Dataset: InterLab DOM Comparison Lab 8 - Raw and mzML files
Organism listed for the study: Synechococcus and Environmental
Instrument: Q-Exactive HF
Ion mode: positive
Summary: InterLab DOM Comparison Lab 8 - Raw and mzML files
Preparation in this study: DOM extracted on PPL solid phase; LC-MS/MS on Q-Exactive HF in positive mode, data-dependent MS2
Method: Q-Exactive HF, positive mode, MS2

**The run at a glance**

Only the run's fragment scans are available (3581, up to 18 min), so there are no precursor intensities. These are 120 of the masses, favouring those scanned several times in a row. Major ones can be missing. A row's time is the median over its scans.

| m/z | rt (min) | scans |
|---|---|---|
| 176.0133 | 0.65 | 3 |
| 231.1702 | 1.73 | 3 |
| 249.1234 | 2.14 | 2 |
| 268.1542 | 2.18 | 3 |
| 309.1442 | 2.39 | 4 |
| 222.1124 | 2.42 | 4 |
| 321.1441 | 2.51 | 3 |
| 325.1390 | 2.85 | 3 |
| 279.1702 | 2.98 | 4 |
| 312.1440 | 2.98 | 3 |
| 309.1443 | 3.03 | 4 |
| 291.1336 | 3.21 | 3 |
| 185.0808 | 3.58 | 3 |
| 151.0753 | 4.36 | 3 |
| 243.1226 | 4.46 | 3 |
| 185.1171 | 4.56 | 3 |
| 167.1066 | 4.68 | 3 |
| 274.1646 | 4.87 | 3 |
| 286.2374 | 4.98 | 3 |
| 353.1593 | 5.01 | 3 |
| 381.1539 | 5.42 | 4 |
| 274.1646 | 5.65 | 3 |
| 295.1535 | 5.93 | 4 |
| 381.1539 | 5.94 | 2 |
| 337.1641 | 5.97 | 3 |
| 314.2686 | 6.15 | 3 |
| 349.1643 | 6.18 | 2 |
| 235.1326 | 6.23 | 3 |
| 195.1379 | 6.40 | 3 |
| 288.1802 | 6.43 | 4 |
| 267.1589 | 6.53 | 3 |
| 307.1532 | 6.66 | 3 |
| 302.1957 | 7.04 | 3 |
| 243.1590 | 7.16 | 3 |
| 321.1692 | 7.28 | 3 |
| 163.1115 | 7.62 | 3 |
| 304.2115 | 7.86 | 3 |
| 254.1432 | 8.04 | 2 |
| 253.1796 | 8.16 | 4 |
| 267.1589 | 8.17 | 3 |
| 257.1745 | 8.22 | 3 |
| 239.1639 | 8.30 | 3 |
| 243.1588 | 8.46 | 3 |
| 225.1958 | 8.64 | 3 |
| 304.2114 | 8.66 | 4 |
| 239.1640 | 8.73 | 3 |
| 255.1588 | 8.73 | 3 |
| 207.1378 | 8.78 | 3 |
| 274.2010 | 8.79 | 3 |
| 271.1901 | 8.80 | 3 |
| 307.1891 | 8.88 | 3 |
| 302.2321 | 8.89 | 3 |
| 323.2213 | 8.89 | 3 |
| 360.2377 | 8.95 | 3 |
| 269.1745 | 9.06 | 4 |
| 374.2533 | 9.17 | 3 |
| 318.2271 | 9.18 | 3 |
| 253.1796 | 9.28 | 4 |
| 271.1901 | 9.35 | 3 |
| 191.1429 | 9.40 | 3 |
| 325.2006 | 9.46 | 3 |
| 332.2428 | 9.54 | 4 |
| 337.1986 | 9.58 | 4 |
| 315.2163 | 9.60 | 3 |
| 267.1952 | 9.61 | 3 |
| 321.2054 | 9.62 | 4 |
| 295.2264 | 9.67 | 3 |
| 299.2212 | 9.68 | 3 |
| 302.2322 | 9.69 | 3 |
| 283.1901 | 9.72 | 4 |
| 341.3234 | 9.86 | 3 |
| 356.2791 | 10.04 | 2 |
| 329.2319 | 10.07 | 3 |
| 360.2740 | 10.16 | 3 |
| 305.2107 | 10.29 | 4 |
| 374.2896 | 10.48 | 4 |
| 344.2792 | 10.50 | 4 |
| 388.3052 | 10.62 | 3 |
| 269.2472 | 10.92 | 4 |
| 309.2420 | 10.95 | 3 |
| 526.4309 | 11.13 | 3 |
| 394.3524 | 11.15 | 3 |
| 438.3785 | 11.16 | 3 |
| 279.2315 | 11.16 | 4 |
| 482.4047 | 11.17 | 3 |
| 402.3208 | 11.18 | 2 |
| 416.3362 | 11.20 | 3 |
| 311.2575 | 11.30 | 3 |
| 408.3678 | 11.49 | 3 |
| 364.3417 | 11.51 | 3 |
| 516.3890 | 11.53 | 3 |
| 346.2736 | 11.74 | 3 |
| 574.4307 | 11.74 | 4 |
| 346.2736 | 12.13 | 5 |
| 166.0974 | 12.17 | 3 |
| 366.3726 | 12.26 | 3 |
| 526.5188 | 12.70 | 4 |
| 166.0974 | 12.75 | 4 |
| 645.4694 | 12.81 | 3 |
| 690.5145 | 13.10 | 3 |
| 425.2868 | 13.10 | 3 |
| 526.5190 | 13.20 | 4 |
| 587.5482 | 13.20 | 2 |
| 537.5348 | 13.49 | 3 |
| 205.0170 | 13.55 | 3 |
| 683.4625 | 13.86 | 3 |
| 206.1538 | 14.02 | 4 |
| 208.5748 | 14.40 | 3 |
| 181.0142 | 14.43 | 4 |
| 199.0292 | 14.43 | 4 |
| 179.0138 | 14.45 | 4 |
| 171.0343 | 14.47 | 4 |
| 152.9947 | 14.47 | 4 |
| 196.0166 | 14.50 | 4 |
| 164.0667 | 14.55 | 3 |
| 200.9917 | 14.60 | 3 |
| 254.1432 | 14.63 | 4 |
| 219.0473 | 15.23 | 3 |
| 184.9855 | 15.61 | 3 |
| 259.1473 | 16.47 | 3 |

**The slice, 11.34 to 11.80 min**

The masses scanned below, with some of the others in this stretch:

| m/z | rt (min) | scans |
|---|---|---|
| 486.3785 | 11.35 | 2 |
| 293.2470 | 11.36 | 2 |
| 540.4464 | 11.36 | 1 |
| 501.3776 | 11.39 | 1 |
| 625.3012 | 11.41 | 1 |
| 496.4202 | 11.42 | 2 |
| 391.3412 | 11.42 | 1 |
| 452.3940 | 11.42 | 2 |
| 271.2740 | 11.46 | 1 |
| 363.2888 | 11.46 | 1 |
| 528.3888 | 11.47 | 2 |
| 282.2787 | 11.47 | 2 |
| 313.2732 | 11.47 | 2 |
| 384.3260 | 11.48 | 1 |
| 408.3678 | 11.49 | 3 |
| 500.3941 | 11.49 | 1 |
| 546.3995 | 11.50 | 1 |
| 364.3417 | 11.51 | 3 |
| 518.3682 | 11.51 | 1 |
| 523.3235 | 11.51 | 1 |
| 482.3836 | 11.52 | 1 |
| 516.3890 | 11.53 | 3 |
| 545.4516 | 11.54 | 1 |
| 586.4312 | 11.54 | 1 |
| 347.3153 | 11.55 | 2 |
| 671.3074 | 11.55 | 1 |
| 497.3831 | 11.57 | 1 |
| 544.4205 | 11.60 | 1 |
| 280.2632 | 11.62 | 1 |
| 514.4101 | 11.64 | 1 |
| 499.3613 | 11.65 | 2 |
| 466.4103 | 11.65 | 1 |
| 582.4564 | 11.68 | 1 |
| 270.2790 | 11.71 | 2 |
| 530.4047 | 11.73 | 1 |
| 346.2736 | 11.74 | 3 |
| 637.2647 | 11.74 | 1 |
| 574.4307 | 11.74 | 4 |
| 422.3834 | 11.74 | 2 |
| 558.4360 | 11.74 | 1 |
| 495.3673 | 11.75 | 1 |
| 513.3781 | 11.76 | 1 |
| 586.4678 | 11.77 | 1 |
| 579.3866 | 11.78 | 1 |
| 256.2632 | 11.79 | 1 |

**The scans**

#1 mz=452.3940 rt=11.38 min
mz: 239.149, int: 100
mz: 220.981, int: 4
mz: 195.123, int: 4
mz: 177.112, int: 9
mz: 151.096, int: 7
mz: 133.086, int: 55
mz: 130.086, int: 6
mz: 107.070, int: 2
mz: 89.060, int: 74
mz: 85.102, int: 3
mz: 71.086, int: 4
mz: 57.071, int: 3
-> [M+NH4]+ of C24H50O6; probably CCCCCCCCCCCCCCOCCOCCOCCOCCOCCO or a near isomer. Confidence 0.75. Likely class: Organooxygen compounds.
Peak assignments:
- 151.096 C6H15O4+
- 195.123 C8H19O5+
- 239.149 C10H23O6+

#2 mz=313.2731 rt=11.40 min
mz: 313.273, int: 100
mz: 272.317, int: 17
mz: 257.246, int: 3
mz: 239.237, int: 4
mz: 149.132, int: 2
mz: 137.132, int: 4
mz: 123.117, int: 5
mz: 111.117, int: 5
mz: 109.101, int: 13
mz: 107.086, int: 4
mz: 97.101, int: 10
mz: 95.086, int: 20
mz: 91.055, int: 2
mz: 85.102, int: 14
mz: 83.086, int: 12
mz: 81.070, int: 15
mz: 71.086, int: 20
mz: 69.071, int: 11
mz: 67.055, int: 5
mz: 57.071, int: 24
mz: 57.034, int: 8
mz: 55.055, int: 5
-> A weak lead: MG 16:0, C19H38O4, [M+H-H2O]+. Confidence 0.57.
Peak assignments:
- 55.055 C4H7+
- 57.034 C3H5O+
- 57.071 C4H9+
- 67.055 C5H7+
- 69.071 C5H9+
- 71.086 C5H11+
- 81.070 C6H9+
- 83.086 C6H11+
- 85.102 C6H13+
- 91.055 C7H7+
- 95.086 C7H11+
- 97.101 C7H13+
- 107.086 C8H11+
- 109.101 C8H13+
- 111.117 C8H15+
- 123.117 C9H15+ (loss of C10H22O3)
- 137.132 C10H17+ (loss of C9H20O3)
- 149.132 C11H17+
- 239.237 C16H31O+ (loss of C3H6O2)
- 313.273 C19H37O3+ (precursor)

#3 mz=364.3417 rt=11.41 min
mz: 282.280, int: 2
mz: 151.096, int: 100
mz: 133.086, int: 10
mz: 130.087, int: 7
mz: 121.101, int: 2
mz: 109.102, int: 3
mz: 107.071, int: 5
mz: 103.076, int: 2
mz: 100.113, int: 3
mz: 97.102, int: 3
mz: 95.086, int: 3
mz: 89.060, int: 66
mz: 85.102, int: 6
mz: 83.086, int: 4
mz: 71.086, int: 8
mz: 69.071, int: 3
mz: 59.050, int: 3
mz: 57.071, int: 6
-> Tentatively 2-[2-(2-tetradecoxyethoxy)ethoxy]ethanol, CCCCCCCCCCCCCCOCCOCCOCCO or a related isomer (C20H42O4, [M+NH4]+). Confidence 0.58. Likely class: Organooxygen compounds.
Peak assignments:
- 57.071 C4H9+
- 71.086 C5H11+
- 83.086 C6H11+
- 85.102 C6H13+
- 107.071 C4H11O3+
- 151.096 C6H15O4+

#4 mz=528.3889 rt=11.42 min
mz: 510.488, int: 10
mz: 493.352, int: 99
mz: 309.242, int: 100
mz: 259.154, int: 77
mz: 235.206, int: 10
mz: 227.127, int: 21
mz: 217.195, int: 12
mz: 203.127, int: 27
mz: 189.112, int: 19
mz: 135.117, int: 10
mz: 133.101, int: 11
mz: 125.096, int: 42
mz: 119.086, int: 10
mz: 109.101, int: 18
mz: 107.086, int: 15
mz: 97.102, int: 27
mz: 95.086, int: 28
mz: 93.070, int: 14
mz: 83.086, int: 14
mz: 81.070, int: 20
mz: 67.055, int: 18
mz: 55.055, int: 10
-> C29H54NO7+; most likely C29H50O7 as [M+NH4]+. No structure assigned. Confidence 1.00.
Possible structures for C29H50O7 [M+NH4]+ (probability):
- CCCC=CCC=CCCCCCCCC(=O)OC(CO)COC(=O)CCCCCCCC(=O)OC (in silico), p=0.10
- CCCC=CCC=CCCCCCCCC(=O)OCC(CO)OC(=O)CCCCCCCC(=O)OC (in silico), p=0.03
- not listed, p=0.87
Peak assignments:
- 55.055 C4H7+
- 67.055 C5H7+
- 81.070 C6H9+
- 83.086 C6H11+
- 93.070 C7H9+
- 95.086 C7H11+
- 97.102 C7H13+
- 107.086 C8H11+
- 109.101 C8H13+
- 119.086 C9H11+
- 125.096 C8H13O+
- 133.101 C10H13+
- 135.117 C10H15+
- 189.112 C9H17O4+
- 203.127 C10H19O4+
- 217.195 C16H25+
- 227.127 C12H19O4+
- 235.206 C16H27O+
- 259.154 C13H23O5+
- 309.242 C19H33O3+
- 493.352 C29H49O6+ (loss of H2O + NH3)

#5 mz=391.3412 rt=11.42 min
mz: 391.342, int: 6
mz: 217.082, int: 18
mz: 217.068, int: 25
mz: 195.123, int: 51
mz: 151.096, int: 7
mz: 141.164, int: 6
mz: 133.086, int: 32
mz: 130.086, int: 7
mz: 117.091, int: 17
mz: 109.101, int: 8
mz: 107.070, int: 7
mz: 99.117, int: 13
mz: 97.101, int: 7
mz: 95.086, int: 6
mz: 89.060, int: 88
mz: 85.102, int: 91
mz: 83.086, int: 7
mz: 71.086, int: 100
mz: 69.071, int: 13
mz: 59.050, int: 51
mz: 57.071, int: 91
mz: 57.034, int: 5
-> C22H47O5+; most likely C22H46O5 as [M+H]+. No structure assigned. Confidence 0.93. Likely class: Organooxygen compounds.
Possible structures for C22H46O5 [M+H]+ (probability):
- 2-[2-[2-(2-tetradecoxyethoxy)ethoxy]ethoxy]ethanol, CCCCCCCCCCCCCCOCCOCCOCCOCCO, p=0.15
- CCCCCCCCCCCCCOCC(C)OCCOCCOCCO (in silico), p=0.03
- not listed, p=0.82
Peak assignments:
- 57.034 C3H5O+
- 57.071 C4H9+
- 59.050 C3H7O+
- 69.071 C5H9+
- 71.086 C5H11+
- 83.086 C6H11+
- 85.102 C6H13+
- 95.086 C7H11+
- 97.101 C7H13+
- 99.117 C7H15+
- 107.070 C4H11O3+
- 109.101 C8H13+
- 117.091 C6H13O2+
- 141.164 C10H21+
- 151.096 C6H15O4+
- 195.123 C8H19O5+ (loss of C14H28)
- 391.342 C22H47O5+ (precursor)

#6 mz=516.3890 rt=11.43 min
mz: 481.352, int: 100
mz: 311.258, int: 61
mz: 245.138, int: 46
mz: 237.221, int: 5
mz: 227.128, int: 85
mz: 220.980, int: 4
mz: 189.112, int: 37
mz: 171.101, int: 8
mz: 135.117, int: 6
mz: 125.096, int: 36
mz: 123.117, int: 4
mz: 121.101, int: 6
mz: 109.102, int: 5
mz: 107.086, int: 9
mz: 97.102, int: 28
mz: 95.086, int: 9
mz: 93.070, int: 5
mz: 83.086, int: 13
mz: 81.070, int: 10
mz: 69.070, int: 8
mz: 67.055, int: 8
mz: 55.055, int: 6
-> Best ion formula, uncertain: C28H54NO7+.
Peak assignments:
- 55.055 C4H7+
- 67.055 C5H7+
- 69.070 C5H9+
- 81.070 C6H9+
- 83.086 C6H11+
- 93.070 C7H9+
- 95.086 C7H11+
- 97.102 C7H13+
- 107.086 C8H11+
- 109.102 C8H13+
- 121.101 C9H13+
- 125.096 C8H13O+
- 135.117 C10H15+
- 171.101 C9H15O3+
- 189.112 C9H17O4+
- 227.128 C12H19O4+
- 237.221 C16H29O+
- 245.138 C12H21O5+
- 311.258 C19H35O3+
- 481.352 C28H49O6+ (loss of H2O + NH3)

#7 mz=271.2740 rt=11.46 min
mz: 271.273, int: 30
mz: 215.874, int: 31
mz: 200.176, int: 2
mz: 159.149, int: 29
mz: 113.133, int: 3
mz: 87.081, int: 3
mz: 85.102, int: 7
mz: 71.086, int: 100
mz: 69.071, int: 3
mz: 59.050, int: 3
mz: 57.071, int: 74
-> C16H35N2O+; most likely C16H34N2O as [M+H]+. No structure assigned. Confidence 0.92. Likely class: Organonitrogen compounds.
Possible structures for C16H34N2O [M+H]+ (probability):
- N,N-dioctylnitrous amide, CCCCCCCCN(CCCCCCCC)N=O, p=0.39
- N,N-bis(2-ethylhexyl)nitrous amide, CCCCC(CC)CN(CC(CC)CCCC)N=O, p=0.11
- not listed, p=0.50
Peak assignments:
- 57.071 C4H9+
- 71.086 C5H11+
- 85.102 C6H13+ (loss of C10H22N2O)
- 159.149 C8H19N2O+ (loss of C8H16)
- 271.273 C16H35N2O+ (precursor)

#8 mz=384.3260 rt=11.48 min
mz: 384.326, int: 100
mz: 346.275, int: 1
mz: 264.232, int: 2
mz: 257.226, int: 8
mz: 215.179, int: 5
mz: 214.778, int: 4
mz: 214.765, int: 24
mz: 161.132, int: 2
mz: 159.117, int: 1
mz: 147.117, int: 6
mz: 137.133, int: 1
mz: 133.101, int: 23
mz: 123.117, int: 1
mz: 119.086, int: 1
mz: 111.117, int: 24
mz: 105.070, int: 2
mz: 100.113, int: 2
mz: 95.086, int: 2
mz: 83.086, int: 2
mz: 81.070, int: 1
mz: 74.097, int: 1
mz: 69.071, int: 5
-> Composition C26H42NO+; not identified further. Confidence 0.99.
Peak assignments:
- 69.071 C5H9+
- 74.097 C4H12N+
- 81.070 C6H9+
- 83.086 C6H11+
- 95.086 C7H11+
- 100.113 C6H14N+
- 105.070 C8H9+
- 111.117 C8H15+
- 119.086 C9H11+
- 123.117 C9H15+
- 133.101 C10H13+
- 137.133 C10H17+
- 147.117 C11H15+
- 159.117 C12H15+
- 161.132 C12H17+
- 215.179 C16H23+ (loss of C10H19NO)
- 257.226 C19H29+ (loss of C7H13NO)
- 264.232 C17H30NO+ (loss of C9H12)
- 384.326 C26H42NO+ (precursor)

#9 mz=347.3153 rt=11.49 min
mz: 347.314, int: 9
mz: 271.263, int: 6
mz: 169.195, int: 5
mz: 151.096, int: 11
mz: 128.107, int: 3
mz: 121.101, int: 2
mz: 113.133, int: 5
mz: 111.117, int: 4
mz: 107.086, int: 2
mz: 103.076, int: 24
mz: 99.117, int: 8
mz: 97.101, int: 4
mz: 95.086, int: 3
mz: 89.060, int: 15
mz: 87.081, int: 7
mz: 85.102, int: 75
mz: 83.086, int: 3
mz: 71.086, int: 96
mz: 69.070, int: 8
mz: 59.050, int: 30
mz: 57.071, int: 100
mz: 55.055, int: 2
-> Elutes with scan 3, and together they fit one molecule, C20H42O4, as [M+NH4]+ there and [M+H]+ here. The ion is then C20H43O4+.
Peak assignments:
- 57.071 C4H9+
- 59.050 C3H7O+
- 69.070 C5H9+
- 71.086 C5H11+
- 85.102 C6H13+
- 87.081 C5H11O+
- 97.101 C7H13+
- 99.117 C7H15+
- 103.076 C5H11O2+
- 111.117 C8H15+
- 113.133 C8H17+
- 151.096 C6H15O4+ (loss of C14H28)
- 169.195 C12H25+ (loss of C8H18O4)
- 271.263 C17H35O2+ (loss of C3H8O2)
- 347.314 C20H43O4+ (precursor)

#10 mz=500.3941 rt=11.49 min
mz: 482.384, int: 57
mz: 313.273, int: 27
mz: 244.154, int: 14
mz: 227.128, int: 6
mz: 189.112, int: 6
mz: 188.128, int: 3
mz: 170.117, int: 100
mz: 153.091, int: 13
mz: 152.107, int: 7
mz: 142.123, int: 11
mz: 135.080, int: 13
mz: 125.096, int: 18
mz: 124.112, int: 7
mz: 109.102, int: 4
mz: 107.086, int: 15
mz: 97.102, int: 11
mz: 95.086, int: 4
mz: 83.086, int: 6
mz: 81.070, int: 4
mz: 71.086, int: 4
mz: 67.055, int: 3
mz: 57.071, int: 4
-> C28H54NO6+; most likely C28H53NO6 as [M+H]+. No structure assigned. Confidence 1.00. Likely class: Glycerolipids.
Peak assignments:
- 57.071 C4H9+
- 83.086 C6H11+
- 97.102 C7H13+
- 107.086 C8H11+
- 124.112 C8H14N+
- 125.096 C8H13O+
- 135.080 C9H11O+
- 142.123 C8H16NO+
- 152.107 C9H14NO+
- 153.091 C9H13O2+
- 170.117 C9H16NO2+
- 189.112 C9H17O4+
- 227.128 C12H19O4+
- 244.154 C12H22NO4+
- 313.273 C19H37O3+ (loss of C9H17NO3)
- 482.384 C28H52NO5+ (loss of H2O)

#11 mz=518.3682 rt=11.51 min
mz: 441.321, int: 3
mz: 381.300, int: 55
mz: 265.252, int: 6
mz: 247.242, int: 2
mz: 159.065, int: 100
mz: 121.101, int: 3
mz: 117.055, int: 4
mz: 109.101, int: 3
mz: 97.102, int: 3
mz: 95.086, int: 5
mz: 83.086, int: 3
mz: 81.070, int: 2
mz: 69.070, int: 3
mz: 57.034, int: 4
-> C27H52NO8+; most likely C27H48O8 as [M+NH4]+. No structure assigned. Confidence 1.00.
Possible structures for C27H48O8 [M+NH4]+ (probability):
- 2,3-diacetyloxypropyl 12-acetyloxyoctadecanoate, CCCCCCC(CCCCCCCCCCC(=O)OCC(COC(C)=O)OC(C)=O)OC(C)=O, p=0.45
- 1,3-diacetyloxypropan-2-yl 12-acetyloxyoctadecanoate, CCCCCCC(CCCCCCCCCCC(=O)OC(COC(C)=O)COC(C)=O)OC(C)=O, p=0.07
- CCCCCCCC(CCCCCCCCCC(=O)OCC(COC(C)=O)OC(C)=O)OC(C)=O, p=0.06
- 2,3-diacetyloxypropyl 9-acetyloxyoctadecanoate, CCCCCCCCCC(CCCCCCCC(=O)OCC(COC(C)=O)OC(C)=O)OC(C)=O, p=0.04
- 1,3-diacetyloxypropan-2-yl 10-acetyloxyoctadecanoate, CCCCCCCCC(CCCCCCCCC(=O)OC(COC(C)=O)COC(C)=O)OC(C)=O, p=0.03
- not listed, p=0.35
Peak assignments:
- 57.034 C3H5O+
- 95.086 C7H11+
- 159.065 C7H11O4+
- 265.252 C18H33O+
- 381.300 C23H41O4+ (loss of C4H11NO4)

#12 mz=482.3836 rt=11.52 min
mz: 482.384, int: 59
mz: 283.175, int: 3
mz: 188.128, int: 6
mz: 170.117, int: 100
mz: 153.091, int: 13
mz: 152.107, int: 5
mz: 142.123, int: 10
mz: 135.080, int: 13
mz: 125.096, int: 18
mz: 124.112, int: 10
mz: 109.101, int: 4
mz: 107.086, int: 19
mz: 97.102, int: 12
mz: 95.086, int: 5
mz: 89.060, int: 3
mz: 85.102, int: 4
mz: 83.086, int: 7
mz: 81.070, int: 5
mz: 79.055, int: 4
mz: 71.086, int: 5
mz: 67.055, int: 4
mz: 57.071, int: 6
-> Elutes with scan 10, and the two masses fit one molecule, C28H53NO6, as [M+H]+ there and [M+H-H2O]+ here. That would make the ion C28H52NO5+.
Peak assignments:
- 57.071 C4H9+
- 67.055 C5H7+
- 71.086 C5H11+
- 81.070 C6H9+
- 83.086 C6H11+
- 95.086 C7H11+
- 97.102 C7H13+
- 107.086 C8H11+
- 109.101 C8H13+
- 124.112 C8H14N+
- 125.096 C8H13O+
- 135.080 C9H11O+
- 142.123 C8H16NO+
- 152.107 C9H14NO+
- 153.091 C9H13O2+
- 170.117 C9H16NO2+
- 188.128 C9H18NO3+
- 482.384 C28H52NO5+ (precursor)

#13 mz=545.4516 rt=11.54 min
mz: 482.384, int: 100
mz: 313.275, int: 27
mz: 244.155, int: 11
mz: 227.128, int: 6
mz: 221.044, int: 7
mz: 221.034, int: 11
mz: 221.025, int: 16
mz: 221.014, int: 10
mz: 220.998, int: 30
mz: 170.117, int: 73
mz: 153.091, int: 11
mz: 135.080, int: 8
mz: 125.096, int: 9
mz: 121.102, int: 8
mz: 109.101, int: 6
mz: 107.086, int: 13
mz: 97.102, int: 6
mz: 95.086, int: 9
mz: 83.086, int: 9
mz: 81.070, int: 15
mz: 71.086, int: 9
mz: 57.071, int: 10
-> C30H61N2O6+; most likely C30H57NO6 as [M+NH4]+. No structure assigned. Confidence 0.93. Likely class: Glycerolipids.
Possible structures for C30H57NO6 [M+NH4]+ (probability):
- CCCCCCCCCCCCCCCCCC(=O)OC(CO)COC(=O)CCCCCCCC(N)=O (in silico), p=0.09
- CCCCCCCCCCCCCCCCCC(=O)OCC(CO)OC(=O)CCCCCCCC(N)=O (in silico), p=0.06
- not listed, p=0.85
Peak assignments:
- 57.071 C4H9+
- 71.086 C5H11+
- 81.070 C6H9+
- 83.086 C6H11+
- 95.086 C7H11+
- 97.102 C7H13+
- 107.086 C8H11+
- 109.101 C8H13+
- 121.102 C9H13+
- 125.096 C8H13O+
- 135.080 C9H11O+
- 153.091 C9H13O2+
- 170.117 C9H16NO2+
- 227.128 C12H19O4+
- 244.155 C12H22NO4+
- 313.275 C19H37O3+
- 482.384 C28H52NO5+

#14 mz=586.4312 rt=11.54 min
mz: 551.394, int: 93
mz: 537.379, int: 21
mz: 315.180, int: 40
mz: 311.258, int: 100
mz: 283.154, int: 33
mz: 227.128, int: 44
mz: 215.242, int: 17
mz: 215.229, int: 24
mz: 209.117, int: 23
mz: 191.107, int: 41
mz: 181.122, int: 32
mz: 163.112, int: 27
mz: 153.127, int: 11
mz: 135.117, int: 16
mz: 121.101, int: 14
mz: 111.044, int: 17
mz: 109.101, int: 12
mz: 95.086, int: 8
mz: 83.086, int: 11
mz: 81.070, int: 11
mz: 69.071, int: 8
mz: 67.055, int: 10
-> C32H60NO8+; most likely C32H56O8 as [M+NH4]+. No structure assigned. Confidence 0.99. Likely class: Glycerolipids.
Peak assignments:
- 67.055 C5H7+
- 69.071 C5H9+
- 81.070 C6H9+
- 83.086 C6H11+
- 95.086 C7H11+
- 109.101 C8H13+
- 111.044 C6H7O2+
- 121.101 C9H13+
- 135.117 C10H15+
- 153.127 C10H17O+
- 163.112 C11H15O+
- 181.122 C11H17O2+
- 191.107 C12H15O2+
- 209.117 C12H17O3+
- 227.128 C12H19O4+
- 283.154 C15H23O5+
- 311.258 C19H35O3+
- 315.180 C16H27O6+
- 537.379 C31H53O7+
- 551.394 C32H55O7+ (loss of H2O + NH3)

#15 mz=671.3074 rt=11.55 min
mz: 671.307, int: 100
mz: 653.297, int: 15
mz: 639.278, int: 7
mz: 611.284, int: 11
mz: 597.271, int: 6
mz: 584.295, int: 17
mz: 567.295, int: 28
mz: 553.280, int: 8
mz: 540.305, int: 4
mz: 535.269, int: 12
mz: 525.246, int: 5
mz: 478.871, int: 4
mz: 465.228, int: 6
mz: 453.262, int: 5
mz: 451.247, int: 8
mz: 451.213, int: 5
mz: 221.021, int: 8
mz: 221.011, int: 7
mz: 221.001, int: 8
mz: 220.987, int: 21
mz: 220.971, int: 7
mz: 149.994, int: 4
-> Best ion formula, uncertain: C37H43N4O8+.

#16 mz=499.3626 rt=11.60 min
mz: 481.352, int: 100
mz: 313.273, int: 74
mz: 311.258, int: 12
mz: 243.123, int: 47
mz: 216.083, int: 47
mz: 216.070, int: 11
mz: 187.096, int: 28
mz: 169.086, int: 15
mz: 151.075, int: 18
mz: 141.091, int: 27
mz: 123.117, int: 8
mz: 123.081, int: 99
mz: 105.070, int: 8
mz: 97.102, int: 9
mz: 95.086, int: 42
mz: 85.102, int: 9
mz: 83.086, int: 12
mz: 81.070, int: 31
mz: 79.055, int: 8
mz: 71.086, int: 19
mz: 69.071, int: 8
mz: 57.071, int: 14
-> Best ion formula, uncertain: C28H51O7+.
Peak assignments:
- 57.071 C4H9+
- 69.071 C5H9+
- 71.086 C5H11+
- 79.055 C6H7+
- 81.070 C6H9+
- 83.086 C6H11+
- 85.102 C6H13+
- 95.086 C7H11+
- 97.102 C7H13+
- 105.070 C8H9+
- 123.081 C8H11O+
- 123.117 C9H15+
- 141.091 C8H13O2+
- 151.075 C9H11O2+
- 169.086 C9H13O3+
- 187.096 C9H15O4+
- 243.123 C12H19O5+
- 311.258 C19H35O3+ (loss of C9H16O4)
- 313.273 C19H37O3+ (loss of C9H14O4)
- 481.352 C28H49O6+ (loss of H2O)

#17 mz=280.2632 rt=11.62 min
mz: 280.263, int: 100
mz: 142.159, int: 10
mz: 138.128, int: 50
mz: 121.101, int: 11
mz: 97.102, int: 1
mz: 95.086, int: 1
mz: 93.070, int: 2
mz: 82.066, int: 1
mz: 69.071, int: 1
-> Composition C18H34NO+; not identified further. Confidence 1.00.
Peak assignments:
- 121.101 C9H13+ (loss of C9H21NO)
- 138.128 C9H16N+ (loss of C9H18O)
- 142.159 C9H20N+ (loss of C9H14O)
- 280.263 C18H34NO+ (precursor)

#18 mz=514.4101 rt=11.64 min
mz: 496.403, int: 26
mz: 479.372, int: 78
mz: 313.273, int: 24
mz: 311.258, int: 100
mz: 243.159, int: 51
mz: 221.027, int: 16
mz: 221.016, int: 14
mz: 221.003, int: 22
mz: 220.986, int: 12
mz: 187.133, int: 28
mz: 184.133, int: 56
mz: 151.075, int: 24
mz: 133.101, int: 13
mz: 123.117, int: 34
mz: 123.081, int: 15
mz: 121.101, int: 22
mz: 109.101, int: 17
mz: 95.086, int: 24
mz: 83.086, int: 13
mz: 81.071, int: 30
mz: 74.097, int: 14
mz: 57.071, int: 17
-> Composition C29H56NO6+; not identified further. Confidence 0.99. Likely class: Glycerolipids.
Peak assignments:
- 57.071 C4H9+
- 81.071 C6H9+
- 83.086 C6H11+
- 95.086 C7H11+
- 109.101 C8H13+
- 121.101 C9H13+
- 123.081 C8H11O+
- 123.117 C9H15+
- 133.101 C10H13+
- 151.075 C9H11O2+
- 184.133 C10H18NO2+
- 187.133 C10H19O3+
- 243.159 C13H23O4+
- 311.258 C19H35O3+
- 479.372 C29H51O5+ (loss of H2O + NH3)

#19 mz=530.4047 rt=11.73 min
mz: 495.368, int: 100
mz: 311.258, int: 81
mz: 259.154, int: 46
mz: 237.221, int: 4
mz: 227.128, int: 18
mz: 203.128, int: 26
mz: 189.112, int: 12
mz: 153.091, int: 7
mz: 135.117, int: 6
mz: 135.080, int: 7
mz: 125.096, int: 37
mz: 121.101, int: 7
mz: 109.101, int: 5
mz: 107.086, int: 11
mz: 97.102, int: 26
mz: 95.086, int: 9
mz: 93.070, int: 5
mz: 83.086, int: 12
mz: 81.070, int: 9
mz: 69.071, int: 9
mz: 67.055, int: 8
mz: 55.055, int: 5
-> C29H56NO7+; most likely C29H52O7 as [M+NH4]+. No structure assigned. Confidence 1.00. Likely class: Glycerolipids.
Peak assignments:
- 55.055 C4H7+
- 67.055 C5H7+
- 69.071 C5H9+
- 81.070 C6H9+
- 83.086 C6H11+
- 93.070 C7H9+
- 95.086 C7H11+
- 97.102 C7H13+
- 107.086 C8H11+
- 109.101 C8H13+
- 121.101 C9H13+
- 125.096 C8H13O+
- 135.080 C9H11O+
- 135.117 C10H15+
- 153.091 C9H13O2+
- 189.112 C9H17O4+
- 203.128 C10H19O4+
- 227.128 C12H19O4+
- 237.221 C16H29O+
- 259.154 C13H23O5+
- 311.258 C19H35O3+
- 495.368 C29H51O6+ (loss of H2O + NH3)

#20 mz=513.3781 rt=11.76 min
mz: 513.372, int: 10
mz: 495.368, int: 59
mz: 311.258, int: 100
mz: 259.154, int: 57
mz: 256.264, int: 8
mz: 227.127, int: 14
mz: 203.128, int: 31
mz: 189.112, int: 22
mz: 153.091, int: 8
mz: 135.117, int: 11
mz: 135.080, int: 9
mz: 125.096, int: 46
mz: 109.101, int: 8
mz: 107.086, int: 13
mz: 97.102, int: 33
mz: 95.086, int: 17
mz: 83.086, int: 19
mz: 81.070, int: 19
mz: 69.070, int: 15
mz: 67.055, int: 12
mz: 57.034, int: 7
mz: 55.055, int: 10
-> Elutes with scan 19, and together they fit one molecule, C29H52O7, as [M+NH4]+ there and [M+H]+ here. The ion is then C29H53O7+.
Peak assignments:
- 55.055 C4H7+
- 57.034 C3H5O+
- 67.055 C5H7+
- 69.070 C5H9+
- 81.070 C6H9+
- 83.086 C6H11+
- 95.086 C7H11+
- 97.102 C7H13+
- 107.086 C8H11+
- 109.101 C8H13+
- 125.096 C8H13O+
- 135.080 C9H11O+
- 135.117 C10H15+
- 153.091 C9H13O2+
- 189.112 C9H17O4+
- 203.128 C10H19O4+
- 227.127 C12H19O4+
- 259.154 C13H23O5+
- 311.258 C19H35O3+
- 495.368 C29H51O6+ (loss of H2O)

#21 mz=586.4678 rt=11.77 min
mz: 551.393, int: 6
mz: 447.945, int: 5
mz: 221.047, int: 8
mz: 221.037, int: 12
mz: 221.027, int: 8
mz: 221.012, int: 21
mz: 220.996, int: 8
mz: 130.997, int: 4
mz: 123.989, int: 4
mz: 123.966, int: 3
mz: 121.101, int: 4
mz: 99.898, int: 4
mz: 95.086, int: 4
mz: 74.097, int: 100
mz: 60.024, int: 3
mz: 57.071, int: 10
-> Ranked ion formulas (unconfirmed): C33H64NO7+, score 0.55. The first would be C33H63NO7 as [M+H]+. Assuming C33H64NO7+: peaks explained: 130.997 C4H3O5+, 121.101 C9H13+, 74.097 C4H12N+, 57.071 C4H9+. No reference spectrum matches.

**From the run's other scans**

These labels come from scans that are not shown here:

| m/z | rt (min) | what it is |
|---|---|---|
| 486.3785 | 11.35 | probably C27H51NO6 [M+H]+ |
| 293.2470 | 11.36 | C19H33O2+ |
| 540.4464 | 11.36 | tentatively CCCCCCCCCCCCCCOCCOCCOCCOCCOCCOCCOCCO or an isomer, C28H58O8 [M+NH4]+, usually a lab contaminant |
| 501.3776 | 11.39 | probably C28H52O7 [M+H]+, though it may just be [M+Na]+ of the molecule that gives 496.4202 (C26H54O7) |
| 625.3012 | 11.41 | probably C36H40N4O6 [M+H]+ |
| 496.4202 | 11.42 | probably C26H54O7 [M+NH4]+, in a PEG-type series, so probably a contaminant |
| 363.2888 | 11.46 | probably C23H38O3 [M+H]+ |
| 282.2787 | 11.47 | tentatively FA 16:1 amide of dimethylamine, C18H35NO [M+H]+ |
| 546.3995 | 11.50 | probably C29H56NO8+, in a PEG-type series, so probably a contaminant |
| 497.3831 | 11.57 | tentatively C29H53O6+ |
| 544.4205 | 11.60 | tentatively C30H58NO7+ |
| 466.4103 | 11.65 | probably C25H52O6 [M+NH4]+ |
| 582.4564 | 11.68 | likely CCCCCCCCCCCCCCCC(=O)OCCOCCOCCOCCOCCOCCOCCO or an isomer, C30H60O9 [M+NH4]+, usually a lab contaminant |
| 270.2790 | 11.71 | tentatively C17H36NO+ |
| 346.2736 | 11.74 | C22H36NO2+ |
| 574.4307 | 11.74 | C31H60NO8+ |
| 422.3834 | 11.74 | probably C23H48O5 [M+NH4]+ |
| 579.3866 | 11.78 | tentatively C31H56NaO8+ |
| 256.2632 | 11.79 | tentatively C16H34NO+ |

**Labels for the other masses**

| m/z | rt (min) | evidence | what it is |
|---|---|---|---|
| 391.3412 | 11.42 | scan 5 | probably C22H46O5 [M+H]+ |
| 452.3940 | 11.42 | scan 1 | likely CCCCCCCCCCCCCCOCCOCCOCCOCCOCCO or an isomer, C24H50O6 [M+NH4]+, usually a lab contaminant |
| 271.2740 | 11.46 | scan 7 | probably C16H34N2O [M+H]+ |
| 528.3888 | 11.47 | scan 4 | probably C29H50O7 [M+NH4]+ |
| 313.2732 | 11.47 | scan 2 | tentatively MG 16:0, C19H38O4 [M+H-H2O]+ |
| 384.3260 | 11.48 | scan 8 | C26H42NO+ |
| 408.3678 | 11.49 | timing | probably [M+NH4]+ of the molecule that gives 391.3412 (C22H46O5) |
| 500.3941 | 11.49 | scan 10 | probably C28H53NO6 [M+H]+ |
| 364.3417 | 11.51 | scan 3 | tentatively 2-[2-(2-tetradecoxyethoxy)ethoxy]ethanol or an isomer, C20H42O4 [M+NH4]+, usually a lab contaminant |
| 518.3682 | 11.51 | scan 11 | probably C27H48O8 [M+NH4]+ |
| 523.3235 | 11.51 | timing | probably [M+Na]+ of the molecule that gives 518.3682 (C27H48O8) |
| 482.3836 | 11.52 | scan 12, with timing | probably [M+H-H2O]+ of the molecule that gives 500.3941 (C28H53NO6) |
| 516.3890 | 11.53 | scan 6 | tentatively C28H54NO7+ |
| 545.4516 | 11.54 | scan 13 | probably C30H57NO6 [M+NH4]+ |
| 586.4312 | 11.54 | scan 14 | probably C32H56O8 [M+NH4]+ |
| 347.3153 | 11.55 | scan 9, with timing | probably [M+H]+ of the molecule that gives 364.3417 (tentatively 2-[2-(2-tetradecoxyethoxy)ethoxy]ethanol or an isomer), usually a lab contaminant |
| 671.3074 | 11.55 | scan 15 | tentatively C37H43N4O8+ |
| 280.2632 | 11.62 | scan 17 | C18H34NO+ |
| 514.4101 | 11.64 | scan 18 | C29H56NO6+ |
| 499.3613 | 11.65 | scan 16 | tentatively C28H51O7+ |
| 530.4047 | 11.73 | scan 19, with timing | probably [M+NH4]+ of the molecule that gives 513.3781 (C29H52O7) |
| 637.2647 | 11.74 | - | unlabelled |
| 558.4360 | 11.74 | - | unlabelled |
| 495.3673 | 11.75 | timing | probably [M+H-H2O]+ of the molecule that gives 513.3781 (C29H52O7) |
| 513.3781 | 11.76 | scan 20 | probably C29H52O7 [M+H]+ |
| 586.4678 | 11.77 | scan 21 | unlabelled |

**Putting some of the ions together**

- At 11.42 min, 2 masses probably come from one molecule, C22H46O5: 391.3412 [M+H]+ and 408.3678 [M+NH4]+.
- At 11.49 min, 2 masses probably come from one molecule, C28H53NO6: 500.3941 [M+H]+ and 482.3836 [M+H-H2O]+.
- At 11.51 min, 2 masses probably come from one molecule, tentatively 2-[2-(2-tetradecoxyethoxy)ethoxy]ethanol or an isomer (C20H42O4), usually a lab contaminant: 364.3417 [M+NH4]+ and 347.3153 [M+H]+.
- At 11.51 min, 2 masses probably come from one molecule, C27H48O8: 518.3682 [M+NH4]+ and 523.3235 [M+Na]+.
- At 11.76 min, 3 masses probably come from one molecule, C29H52O7: 513.3781 [M+H]+, 530.4047 [M+NH4]+ and 495.3673 [M+H-H2O]+.